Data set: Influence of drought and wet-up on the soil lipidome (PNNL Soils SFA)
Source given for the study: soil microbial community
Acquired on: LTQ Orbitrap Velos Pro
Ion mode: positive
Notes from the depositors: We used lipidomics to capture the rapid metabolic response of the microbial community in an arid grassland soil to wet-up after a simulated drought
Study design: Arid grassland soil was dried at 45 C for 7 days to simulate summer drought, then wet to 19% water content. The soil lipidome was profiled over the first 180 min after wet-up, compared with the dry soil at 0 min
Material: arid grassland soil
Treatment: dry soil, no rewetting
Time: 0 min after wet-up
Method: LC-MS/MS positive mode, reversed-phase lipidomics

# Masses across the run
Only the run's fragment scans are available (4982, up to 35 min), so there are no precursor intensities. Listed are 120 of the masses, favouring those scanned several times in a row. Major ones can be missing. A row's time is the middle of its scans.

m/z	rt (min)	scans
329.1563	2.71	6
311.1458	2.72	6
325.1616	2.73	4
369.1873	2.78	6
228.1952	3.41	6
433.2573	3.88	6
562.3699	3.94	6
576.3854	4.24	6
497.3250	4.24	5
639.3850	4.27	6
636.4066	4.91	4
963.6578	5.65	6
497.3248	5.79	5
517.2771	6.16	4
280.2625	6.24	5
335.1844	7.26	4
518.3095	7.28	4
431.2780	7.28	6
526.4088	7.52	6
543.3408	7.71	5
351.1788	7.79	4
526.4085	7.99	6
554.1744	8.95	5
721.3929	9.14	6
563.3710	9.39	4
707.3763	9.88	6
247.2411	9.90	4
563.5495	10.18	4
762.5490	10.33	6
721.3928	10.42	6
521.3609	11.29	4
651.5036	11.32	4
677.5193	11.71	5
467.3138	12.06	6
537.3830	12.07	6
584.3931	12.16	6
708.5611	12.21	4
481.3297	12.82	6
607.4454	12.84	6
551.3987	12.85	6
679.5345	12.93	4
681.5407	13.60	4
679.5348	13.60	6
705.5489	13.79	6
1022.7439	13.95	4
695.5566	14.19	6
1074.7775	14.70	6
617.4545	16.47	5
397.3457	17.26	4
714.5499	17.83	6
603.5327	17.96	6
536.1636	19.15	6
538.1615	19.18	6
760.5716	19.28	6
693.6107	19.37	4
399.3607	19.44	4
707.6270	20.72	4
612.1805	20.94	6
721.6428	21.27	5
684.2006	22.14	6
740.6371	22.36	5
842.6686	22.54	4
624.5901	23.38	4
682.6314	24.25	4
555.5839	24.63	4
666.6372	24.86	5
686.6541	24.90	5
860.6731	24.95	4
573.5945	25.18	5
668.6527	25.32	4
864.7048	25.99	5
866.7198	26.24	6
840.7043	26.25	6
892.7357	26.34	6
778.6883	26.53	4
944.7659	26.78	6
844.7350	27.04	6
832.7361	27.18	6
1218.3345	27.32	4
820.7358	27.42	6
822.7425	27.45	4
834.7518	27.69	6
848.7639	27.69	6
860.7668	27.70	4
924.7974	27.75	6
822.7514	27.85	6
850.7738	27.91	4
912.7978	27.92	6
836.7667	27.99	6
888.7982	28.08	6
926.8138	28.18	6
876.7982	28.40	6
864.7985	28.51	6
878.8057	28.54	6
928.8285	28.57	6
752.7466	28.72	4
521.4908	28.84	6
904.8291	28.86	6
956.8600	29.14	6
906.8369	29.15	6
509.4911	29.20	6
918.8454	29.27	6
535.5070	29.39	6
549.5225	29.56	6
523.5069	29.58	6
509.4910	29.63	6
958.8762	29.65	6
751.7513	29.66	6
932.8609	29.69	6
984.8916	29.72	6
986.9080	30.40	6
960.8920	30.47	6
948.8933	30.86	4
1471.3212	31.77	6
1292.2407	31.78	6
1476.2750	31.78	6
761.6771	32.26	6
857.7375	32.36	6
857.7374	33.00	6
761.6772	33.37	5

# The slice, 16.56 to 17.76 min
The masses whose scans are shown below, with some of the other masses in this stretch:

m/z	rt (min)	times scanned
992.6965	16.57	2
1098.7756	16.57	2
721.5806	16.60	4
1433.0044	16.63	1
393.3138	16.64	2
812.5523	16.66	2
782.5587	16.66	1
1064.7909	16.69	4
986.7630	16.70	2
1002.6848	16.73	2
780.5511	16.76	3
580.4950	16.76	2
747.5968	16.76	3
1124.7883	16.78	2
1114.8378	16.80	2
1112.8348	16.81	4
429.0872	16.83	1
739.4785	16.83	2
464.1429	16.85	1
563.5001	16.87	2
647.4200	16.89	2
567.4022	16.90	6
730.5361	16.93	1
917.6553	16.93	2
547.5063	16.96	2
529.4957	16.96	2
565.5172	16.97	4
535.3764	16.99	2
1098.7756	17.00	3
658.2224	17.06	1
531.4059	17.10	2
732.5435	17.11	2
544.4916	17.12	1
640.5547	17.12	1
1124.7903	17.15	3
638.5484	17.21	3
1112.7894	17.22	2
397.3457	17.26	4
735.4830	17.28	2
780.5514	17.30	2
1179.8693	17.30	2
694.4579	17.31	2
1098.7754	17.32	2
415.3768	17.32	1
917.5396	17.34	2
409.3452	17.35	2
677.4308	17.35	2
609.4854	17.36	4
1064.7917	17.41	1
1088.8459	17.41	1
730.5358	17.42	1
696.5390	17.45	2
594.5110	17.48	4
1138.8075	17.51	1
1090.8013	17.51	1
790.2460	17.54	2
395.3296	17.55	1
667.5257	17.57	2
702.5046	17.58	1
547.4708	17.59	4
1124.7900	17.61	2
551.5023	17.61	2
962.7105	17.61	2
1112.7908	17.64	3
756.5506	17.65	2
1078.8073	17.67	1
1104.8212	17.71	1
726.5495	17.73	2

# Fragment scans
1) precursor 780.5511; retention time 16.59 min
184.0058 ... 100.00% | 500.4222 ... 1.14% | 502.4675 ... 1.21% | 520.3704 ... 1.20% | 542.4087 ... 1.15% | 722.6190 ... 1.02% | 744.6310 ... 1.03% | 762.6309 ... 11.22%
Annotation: Ion formula probably C44H79NO8P+. (p = 0.80)

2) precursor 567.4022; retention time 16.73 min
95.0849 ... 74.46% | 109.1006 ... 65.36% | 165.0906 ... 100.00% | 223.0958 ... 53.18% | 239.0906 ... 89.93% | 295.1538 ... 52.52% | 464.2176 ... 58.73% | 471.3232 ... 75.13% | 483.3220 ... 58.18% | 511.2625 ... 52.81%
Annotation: C36H55O5+; most likely C36H54O5 as [M+H]+. No structure assigned. (p = 0.84).
Peaks:
  95.0849 C7H11+
  109.1006 C8H13+
  165.0906 C10H13O2+
  223.0958 C12H15O4+
  239.0906 C12H15O5+
  295.1538 C16H23O5+
  471.3232 C33H43O2+

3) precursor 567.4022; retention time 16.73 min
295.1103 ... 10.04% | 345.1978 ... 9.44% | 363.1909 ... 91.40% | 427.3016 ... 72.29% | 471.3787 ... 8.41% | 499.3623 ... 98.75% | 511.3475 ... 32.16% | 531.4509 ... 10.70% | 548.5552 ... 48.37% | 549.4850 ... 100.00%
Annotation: Ion formula C36H55O5+; adduct and structure open. A better scan would help confirm this. Some main peaks are unassigned, so the spectrum may be mixed.

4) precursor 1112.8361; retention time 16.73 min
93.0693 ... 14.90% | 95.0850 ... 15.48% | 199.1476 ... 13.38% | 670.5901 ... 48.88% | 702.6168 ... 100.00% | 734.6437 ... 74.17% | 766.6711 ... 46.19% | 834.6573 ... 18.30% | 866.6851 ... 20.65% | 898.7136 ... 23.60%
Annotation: By mass alone: 95.0850 C7H11+, 93.0693 C7H9+.

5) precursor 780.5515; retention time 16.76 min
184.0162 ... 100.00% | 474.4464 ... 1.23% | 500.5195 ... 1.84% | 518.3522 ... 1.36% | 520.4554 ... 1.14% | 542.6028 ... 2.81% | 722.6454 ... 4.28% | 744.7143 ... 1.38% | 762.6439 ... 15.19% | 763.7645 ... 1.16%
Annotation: Tentatively the lipid PC 36:5 (C44H78NO8P, [M+H]+). A better scan would help confirm this. (p = 0.69).
Peaks:
  184.0162 C7H7NO3P+

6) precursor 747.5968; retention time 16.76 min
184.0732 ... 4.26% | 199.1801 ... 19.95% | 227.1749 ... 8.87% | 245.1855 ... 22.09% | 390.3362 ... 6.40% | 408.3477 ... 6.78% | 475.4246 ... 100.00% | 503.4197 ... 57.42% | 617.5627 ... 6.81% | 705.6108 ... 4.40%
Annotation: Candidate ion formulas, none certain: C41H84N2O7P+ 0.38.

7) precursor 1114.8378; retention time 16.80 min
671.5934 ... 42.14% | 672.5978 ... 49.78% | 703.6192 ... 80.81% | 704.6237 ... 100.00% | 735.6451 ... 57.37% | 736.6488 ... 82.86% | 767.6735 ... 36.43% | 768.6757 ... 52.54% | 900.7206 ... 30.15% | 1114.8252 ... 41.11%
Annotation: Unassigned.

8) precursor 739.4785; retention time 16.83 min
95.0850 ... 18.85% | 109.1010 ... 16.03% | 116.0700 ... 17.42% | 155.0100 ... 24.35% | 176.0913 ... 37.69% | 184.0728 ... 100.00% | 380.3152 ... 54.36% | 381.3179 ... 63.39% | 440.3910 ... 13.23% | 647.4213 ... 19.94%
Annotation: By mass alone: 116.0700 C5H10NO2+, 109.1010 C8H13+, 95.0850 C7H11+.

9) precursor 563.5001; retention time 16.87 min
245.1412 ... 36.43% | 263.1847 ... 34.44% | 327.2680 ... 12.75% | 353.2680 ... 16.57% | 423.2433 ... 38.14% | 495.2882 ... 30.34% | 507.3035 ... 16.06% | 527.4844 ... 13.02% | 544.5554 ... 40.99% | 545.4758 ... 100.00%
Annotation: Ion formula C36H67O4+; adduct and structure open. A better scan would help confirm this. Some main peaks are unassigned, so the spectrum may be mixed.

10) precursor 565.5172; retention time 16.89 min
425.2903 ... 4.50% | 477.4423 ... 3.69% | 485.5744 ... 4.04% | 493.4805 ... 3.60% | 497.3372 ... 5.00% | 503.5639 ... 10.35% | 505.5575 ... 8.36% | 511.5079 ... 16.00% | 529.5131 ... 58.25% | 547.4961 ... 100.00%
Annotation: Ion formula probably C36H69O4+. Some main peaks are unassigned, so the spectrum may be mixed.

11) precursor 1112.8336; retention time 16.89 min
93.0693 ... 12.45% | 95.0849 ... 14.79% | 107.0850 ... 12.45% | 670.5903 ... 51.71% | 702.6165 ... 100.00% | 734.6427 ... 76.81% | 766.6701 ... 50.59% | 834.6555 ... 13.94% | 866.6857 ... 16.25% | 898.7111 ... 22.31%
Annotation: By mass alone: 107.0850 C8H11+, 95.0849 C7H11+, 93.0693 C7H9+.

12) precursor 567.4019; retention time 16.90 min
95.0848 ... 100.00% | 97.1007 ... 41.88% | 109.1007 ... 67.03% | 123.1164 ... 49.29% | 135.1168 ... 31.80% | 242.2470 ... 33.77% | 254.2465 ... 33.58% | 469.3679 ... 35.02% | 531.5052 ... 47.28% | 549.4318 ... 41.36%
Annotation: [M+H]+ of C36H54O5; a weak lead is Furoadhyperforin B, CCC(C)C(=O)C12C(=O)C3=C(OC(C(C)(C)O)C3)C(CC=C(C)C)(CC(CC=C(C)C)C1(C)CCC=C(C)C)C2=O or something close to it. A better scan would help confirm this. (p = 0.51).
Peaks:
  95.0848 C7H11+
  97.1007 C7H13+
  109.1007 C8H13+
  123.1164 C9H15+
  135.1168 C10H15+
  469.3679 C31H49O3+

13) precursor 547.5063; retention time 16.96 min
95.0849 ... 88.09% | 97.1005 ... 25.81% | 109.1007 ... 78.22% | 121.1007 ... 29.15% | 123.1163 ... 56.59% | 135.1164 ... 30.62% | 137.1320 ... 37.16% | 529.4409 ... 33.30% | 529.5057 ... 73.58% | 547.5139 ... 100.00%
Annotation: By mass alone: 137.1320 C10H17+, 135.1164 C10H15+, 123.1163 C9H15+, 121.1007 C9H13+, 109.1007 C8H13+, 97.1005 C7H13+, 95.0849 C7H11+.

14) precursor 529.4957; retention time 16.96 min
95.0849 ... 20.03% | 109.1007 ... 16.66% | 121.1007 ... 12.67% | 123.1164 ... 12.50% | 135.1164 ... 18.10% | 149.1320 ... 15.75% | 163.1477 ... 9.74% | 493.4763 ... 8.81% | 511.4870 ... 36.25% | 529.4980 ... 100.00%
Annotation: Ion formula probably C36H65O2+. (p = 0.78).
Peaks:
  95.0849 C7H11+
  109.1007 C8H13+
  121.1007 C9H13+
  123.1164 C9H15+
  135.1164 C10H15+
  149.1320 C11H17+
  163.1477 C12H19+
  493.4763 C36H61+
  511.4870 C36H63O+
  529.4980 C36H65O2+ precursor

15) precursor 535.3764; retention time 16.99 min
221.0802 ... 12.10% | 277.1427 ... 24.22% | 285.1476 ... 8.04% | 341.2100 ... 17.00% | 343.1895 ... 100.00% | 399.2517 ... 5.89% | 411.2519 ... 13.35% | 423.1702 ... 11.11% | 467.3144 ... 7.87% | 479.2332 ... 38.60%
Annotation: Ion formula probably C35H51O4+. (p = 0.76).
Peaks:
  221.0802 C12H13O4+
  277.1427 C16H21O4+
  285.1476 C18H21O3+
  341.2100 C22H29O3+
  343.1895 C21H27O4+
  399.2517 C25H35O4+
  411.2519 C26H35O4+
  467.3144 C30H43O4+

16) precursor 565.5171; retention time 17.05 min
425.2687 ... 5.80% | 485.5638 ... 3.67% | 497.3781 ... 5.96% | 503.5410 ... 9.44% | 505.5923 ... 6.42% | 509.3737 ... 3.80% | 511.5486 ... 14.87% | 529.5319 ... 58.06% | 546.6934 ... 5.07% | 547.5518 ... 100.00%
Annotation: Ion formula C36H69O4+; adduct and structure open. A better scan would help confirm this. Some main peaks are unassigned, so the spectrum may be mixed.

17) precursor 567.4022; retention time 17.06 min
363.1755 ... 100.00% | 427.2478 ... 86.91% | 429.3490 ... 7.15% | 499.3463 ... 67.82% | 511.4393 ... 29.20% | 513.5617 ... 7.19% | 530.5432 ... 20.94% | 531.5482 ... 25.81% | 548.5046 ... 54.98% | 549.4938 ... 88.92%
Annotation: Ion formula probably C36H55O5+. Some main peaks are unassigned, so the spectrum may be mixed.

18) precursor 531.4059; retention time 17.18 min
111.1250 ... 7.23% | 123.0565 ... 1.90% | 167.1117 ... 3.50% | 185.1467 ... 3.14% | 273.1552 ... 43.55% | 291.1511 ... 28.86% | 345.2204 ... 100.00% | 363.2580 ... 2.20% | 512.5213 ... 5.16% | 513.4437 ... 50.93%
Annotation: Ion formula probably C30H59O5S+. A better scan would help confirm this. Some main peaks are unassigned, so the spectrum may be mixed.

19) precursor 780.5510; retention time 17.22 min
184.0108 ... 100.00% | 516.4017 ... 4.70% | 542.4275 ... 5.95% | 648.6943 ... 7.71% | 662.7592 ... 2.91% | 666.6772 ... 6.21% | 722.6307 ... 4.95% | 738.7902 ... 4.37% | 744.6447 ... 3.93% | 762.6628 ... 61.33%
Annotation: Ion formula probably C44H79NO8P+. A better scan would help confirm this. Some main peaks are unassigned, so the spectrum may be mixed.

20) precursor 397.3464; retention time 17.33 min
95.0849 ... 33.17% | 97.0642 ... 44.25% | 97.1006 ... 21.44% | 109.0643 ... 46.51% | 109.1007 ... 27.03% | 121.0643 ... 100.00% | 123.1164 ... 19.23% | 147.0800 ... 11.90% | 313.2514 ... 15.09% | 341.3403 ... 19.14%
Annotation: Ion formula C28H45O+; adduct and structure open. A better scan would help confirm this. (p = 0.93).
Peaks:
  95.0849 C7H11+
  97.0642 C6H9O+
  97.1006 C7H13+
  109.0643 C7H9O+
  109.1007 C8H13+
  121.0643 C8H9O+
  123.1164 C9H15+
  147.0800 C10H11O+
  313.2514 C22H33O+
Ranked candidates for C28H44O [M+H]+:
  CCC(CCC(C)C1CCC2C1CCC1C2CCC2=CC(=O)C=CC21C)C(C)C, p=0.07
  CC(C)C(C)CCC(C)C1CCC2C3CCC4=CC(=O)C=CC4(C)C3CCC12C (in silico), p=0.07
  none of these, p=0.86

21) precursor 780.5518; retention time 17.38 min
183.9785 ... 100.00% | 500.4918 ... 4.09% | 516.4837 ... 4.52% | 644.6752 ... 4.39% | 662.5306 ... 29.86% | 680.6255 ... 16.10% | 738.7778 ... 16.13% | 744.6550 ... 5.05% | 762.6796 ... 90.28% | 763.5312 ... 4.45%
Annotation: Ion formula probably C44H79NO8P+. A better scan would help confirm this.

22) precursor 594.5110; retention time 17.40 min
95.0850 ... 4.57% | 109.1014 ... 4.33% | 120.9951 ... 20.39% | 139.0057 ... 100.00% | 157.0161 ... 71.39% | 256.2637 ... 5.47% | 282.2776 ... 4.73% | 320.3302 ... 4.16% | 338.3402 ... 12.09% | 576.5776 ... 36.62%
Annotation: Likely inorganic or metal-containing ion. A better scan would help confirm this. (p = 0.78)

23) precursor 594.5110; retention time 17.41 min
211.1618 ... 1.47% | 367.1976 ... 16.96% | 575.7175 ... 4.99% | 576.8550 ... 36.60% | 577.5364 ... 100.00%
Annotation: Likely inorganic or metal-containing ion. A better scan would help confirm this. (p = 0.78)

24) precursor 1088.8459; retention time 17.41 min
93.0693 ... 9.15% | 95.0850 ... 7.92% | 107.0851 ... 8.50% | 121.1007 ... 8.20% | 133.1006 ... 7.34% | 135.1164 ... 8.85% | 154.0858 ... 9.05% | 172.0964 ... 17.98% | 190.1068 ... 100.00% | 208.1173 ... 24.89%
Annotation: By mass alone: 172.0964 C8H14NO3+, 154.0858 C8H12NO2+, 135.1164 C10H15+, 133.1006 C10H13+, 121.1007 C9H13+, 107.0851 C8H11+, 95.0850 C7H11+, 93.0693 C7H9+.

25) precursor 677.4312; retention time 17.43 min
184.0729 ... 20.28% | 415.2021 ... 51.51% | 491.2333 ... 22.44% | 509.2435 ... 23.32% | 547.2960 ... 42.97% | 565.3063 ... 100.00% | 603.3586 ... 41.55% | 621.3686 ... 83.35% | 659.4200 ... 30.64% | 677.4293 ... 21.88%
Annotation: Ion formula probably C42H62O5P+. (p = 0.51).
Peaks:
  415.2021 C24H32O4P+
  491.2333 C30H36O4P+
  509.2435 C30H38O5P+
  547.2960 C34H44O4P+
  565.3063 C34H46O5P+
  603.3586 C38H52O4P+
  621.3686 C38H54O5P+
  659.4200 C42H60O4P+
  677.4293 C42H62O5P+ precursor

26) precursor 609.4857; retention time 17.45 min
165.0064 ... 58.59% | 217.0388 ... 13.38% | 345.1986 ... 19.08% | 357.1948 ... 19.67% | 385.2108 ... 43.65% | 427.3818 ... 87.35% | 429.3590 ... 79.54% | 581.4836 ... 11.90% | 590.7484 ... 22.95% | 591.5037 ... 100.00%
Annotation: Ion formula probably C40H65O4+. A better scan would help confirm this. Some main peaks are unassigned, so the spectrum may be mixed.

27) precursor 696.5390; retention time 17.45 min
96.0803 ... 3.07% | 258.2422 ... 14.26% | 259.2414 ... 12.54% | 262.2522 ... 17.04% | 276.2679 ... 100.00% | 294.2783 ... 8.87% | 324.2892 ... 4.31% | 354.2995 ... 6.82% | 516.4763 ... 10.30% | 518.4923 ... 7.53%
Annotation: Tentatively the lipid HexCer 34:3;O2 (C40H73NO8, [M+H]+). (p = 0.59).
Peaks:
  258.2422 C15H32NO2+
  259.2414 C19H31+
  262.2522 C18H32N+
  276.2679 C19H34N+
  294.2783 C19H36NO+
  324.2892 C20H38NO2+
  354.2995 C21H40NO3+
  516.4763 C34H62NO2+
  518.4923 C34H64NO2+

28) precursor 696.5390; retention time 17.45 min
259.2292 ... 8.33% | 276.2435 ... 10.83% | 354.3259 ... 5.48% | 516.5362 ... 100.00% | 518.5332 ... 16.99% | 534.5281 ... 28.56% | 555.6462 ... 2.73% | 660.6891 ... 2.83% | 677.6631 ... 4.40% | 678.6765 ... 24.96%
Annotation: Likely inorganic or metal-containing ion. (p = 0.65)

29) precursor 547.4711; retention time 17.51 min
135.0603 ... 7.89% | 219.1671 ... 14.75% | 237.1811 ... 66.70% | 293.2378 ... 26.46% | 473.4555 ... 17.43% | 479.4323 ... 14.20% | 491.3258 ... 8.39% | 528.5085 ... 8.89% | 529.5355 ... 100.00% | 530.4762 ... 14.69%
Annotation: Ion formula C35H63O4+; adduct and structure open. A better scan would help confirm this. Some main peaks are unassigned, so the spectrum may be mixed.

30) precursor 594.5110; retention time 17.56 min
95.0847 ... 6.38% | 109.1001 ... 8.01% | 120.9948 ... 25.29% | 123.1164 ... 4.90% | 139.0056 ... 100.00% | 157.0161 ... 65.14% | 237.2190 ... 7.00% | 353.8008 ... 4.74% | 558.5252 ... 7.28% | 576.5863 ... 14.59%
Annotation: Likely inorganic or metal-containing ion. A better scan would help confirm this. (p = 0.78)

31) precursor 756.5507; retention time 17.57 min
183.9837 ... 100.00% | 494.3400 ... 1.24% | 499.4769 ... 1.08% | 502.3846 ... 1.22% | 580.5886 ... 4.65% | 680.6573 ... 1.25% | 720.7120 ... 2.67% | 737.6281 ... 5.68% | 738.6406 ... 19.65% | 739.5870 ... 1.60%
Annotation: Ion formula C42H79NO8P+; adduct and structure open. A better scan would help confirm this. Some main peaks are unassigned, so the spectrum may be mixed.

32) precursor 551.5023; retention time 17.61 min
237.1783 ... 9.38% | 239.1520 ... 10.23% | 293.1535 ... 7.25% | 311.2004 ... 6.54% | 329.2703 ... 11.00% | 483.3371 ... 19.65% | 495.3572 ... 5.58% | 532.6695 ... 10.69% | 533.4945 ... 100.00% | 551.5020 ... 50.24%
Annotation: Ion formula C35H67O4+; adduct and structure open. A better scan would help confirm this.

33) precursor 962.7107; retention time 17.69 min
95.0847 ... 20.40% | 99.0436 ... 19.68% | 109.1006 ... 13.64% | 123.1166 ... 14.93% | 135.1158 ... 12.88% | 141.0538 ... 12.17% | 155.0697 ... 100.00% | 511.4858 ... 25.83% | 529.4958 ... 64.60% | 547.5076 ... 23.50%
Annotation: By mass alone: 155.0697 C8H11O3+, 135.1158 C10H15+, 123.1166 C9H15+, 109.1006 C8H13+, 99.0436 C5H7O2+, 95.0847 C7H11+.

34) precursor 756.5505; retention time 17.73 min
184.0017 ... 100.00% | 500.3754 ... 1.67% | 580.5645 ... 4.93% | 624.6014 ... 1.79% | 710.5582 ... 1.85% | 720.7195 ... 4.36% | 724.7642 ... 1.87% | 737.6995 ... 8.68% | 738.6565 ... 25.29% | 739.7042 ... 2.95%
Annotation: Probably PC 34:3, C42H78NO8P, as [M+H]+. (p = 0.71).
Peaks:
  580.5645 C37H74NO3+

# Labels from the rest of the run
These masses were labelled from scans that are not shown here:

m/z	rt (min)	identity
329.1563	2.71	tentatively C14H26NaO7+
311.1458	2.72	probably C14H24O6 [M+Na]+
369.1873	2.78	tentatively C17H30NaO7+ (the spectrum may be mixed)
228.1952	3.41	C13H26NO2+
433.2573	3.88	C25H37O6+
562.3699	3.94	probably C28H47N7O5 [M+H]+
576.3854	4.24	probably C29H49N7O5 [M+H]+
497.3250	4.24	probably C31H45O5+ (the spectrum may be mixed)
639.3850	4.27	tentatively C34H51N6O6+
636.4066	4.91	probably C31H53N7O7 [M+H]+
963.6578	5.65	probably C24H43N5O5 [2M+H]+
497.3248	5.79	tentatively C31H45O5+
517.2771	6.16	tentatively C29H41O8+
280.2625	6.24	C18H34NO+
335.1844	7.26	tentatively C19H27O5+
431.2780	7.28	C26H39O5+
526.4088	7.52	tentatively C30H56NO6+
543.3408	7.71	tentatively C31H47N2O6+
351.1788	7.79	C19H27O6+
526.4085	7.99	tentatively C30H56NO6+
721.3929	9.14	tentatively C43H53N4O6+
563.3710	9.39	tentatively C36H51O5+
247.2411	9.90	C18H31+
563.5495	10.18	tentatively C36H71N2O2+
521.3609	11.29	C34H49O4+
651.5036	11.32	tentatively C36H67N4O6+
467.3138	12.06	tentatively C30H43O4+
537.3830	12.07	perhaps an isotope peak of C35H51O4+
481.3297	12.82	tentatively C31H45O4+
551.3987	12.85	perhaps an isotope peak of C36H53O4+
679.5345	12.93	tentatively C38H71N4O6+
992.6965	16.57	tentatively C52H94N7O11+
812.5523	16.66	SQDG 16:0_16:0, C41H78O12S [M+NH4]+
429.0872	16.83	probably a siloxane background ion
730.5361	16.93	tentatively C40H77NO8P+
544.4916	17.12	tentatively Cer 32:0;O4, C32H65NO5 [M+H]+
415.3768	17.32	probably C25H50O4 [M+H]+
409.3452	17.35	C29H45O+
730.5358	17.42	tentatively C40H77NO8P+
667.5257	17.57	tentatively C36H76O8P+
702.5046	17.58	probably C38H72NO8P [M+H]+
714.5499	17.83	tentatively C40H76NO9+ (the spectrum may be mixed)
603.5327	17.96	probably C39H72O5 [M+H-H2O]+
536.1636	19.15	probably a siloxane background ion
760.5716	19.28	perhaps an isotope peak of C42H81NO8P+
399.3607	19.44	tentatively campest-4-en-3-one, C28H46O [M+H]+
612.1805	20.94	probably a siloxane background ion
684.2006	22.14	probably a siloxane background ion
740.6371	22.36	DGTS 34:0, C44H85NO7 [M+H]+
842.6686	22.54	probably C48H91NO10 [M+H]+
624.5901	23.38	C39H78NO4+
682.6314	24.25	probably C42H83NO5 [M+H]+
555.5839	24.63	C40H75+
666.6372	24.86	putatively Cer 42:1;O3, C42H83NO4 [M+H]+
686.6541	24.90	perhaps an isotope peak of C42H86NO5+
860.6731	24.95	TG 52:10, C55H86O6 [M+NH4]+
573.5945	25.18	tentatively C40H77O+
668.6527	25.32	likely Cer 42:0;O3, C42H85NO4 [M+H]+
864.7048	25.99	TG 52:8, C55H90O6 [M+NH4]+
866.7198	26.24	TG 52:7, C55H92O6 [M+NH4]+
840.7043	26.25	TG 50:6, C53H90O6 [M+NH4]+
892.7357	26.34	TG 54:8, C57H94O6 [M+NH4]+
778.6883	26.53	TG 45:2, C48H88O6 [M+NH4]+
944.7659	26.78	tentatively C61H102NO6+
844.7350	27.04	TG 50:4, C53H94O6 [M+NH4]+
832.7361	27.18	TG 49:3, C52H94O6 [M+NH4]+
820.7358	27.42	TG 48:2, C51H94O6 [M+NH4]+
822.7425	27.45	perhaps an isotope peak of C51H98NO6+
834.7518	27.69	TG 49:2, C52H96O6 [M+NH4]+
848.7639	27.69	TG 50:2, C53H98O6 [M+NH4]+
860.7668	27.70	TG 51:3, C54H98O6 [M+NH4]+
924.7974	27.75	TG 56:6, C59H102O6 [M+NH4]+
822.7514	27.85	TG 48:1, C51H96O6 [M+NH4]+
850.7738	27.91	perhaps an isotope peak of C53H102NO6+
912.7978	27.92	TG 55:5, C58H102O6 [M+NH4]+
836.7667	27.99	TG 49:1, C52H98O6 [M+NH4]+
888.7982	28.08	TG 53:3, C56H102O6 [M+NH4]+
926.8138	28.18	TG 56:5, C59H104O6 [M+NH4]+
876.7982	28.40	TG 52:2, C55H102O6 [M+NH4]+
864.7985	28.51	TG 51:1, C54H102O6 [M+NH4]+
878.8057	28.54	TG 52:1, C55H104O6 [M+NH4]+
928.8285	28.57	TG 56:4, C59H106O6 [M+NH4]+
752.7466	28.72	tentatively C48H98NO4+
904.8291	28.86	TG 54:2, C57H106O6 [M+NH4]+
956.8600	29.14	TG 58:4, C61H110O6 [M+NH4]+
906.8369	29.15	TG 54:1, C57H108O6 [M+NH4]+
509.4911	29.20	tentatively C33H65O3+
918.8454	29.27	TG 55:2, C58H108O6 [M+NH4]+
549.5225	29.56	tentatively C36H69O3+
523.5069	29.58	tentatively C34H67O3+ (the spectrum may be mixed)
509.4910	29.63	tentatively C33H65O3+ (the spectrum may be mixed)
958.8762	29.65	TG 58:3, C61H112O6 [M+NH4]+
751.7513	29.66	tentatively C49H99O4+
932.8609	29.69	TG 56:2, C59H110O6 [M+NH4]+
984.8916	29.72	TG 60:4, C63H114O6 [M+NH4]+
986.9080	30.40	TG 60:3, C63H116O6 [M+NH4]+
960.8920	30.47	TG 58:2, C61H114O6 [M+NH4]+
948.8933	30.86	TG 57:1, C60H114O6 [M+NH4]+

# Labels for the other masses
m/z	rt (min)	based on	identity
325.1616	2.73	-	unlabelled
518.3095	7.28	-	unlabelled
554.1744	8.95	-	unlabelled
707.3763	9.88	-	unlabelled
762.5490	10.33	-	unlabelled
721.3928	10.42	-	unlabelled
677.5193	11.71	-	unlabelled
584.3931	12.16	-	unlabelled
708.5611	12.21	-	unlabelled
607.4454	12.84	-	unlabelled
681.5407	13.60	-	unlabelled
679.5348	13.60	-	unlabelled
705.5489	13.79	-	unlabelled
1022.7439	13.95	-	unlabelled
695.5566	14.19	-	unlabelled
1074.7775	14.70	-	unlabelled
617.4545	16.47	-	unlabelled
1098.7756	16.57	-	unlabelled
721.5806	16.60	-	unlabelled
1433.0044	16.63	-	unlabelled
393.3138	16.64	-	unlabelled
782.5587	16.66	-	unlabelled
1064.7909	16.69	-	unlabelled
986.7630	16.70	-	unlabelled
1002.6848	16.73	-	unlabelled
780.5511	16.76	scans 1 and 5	tentatively PC 36:5, C44H78NO8P [M+H]+
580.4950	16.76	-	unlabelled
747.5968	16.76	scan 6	unlabelled
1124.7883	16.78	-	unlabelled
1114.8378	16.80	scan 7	unlabelled
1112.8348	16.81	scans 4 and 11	unlabelled
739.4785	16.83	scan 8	unlabelled
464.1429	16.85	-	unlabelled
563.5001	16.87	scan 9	probably C36H67O4+ (the spectrum may be mixed)
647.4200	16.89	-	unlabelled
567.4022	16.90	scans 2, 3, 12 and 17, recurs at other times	tentatively Furoadhyperforin B or an isomer, C36H54O5 [M+H]+ (perhaps background, or a peak's tail)
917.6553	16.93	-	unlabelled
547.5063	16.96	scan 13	unlabelled
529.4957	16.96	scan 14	tentatively C36H65O2+
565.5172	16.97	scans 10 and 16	tentatively C36H69O4+ (the spectrum may be mixed)
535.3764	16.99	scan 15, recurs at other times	tentatively C35H51O4+ (perhaps background, or a peak's tail)
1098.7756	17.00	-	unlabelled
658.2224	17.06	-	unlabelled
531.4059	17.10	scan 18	tentatively C30H59O5S+ (the spectrum may be mixed)
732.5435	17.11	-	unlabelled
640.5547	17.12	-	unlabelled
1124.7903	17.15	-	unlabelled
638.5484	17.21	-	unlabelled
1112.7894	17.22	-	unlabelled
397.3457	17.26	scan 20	probably C28H45O+
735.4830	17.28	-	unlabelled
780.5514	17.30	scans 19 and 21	tentatively C44H79NO8P+ (the spectrum may be mixed)
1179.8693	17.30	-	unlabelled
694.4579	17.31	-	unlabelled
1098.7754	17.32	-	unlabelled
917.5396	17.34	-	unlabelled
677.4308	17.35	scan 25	tentatively C42H62O5P+
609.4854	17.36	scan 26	tentatively C40H65O4+ (the spectrum may be mixed)
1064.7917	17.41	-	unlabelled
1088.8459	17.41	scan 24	unlabelled
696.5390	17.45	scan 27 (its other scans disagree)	tentatively HexCer 34:3;O2, C40H73NO8 [M+H]+
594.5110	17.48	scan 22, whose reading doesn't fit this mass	unlabelled
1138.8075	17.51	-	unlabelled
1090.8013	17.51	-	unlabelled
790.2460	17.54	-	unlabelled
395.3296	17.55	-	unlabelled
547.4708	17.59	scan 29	probably C35H63O4+ (the spectrum may be mixed)
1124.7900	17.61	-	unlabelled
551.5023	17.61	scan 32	probably C35H67O4+
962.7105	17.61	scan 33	unlabelled
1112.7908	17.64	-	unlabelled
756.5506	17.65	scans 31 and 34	likely PC 34:3, C42H78NO8P [M+H]+
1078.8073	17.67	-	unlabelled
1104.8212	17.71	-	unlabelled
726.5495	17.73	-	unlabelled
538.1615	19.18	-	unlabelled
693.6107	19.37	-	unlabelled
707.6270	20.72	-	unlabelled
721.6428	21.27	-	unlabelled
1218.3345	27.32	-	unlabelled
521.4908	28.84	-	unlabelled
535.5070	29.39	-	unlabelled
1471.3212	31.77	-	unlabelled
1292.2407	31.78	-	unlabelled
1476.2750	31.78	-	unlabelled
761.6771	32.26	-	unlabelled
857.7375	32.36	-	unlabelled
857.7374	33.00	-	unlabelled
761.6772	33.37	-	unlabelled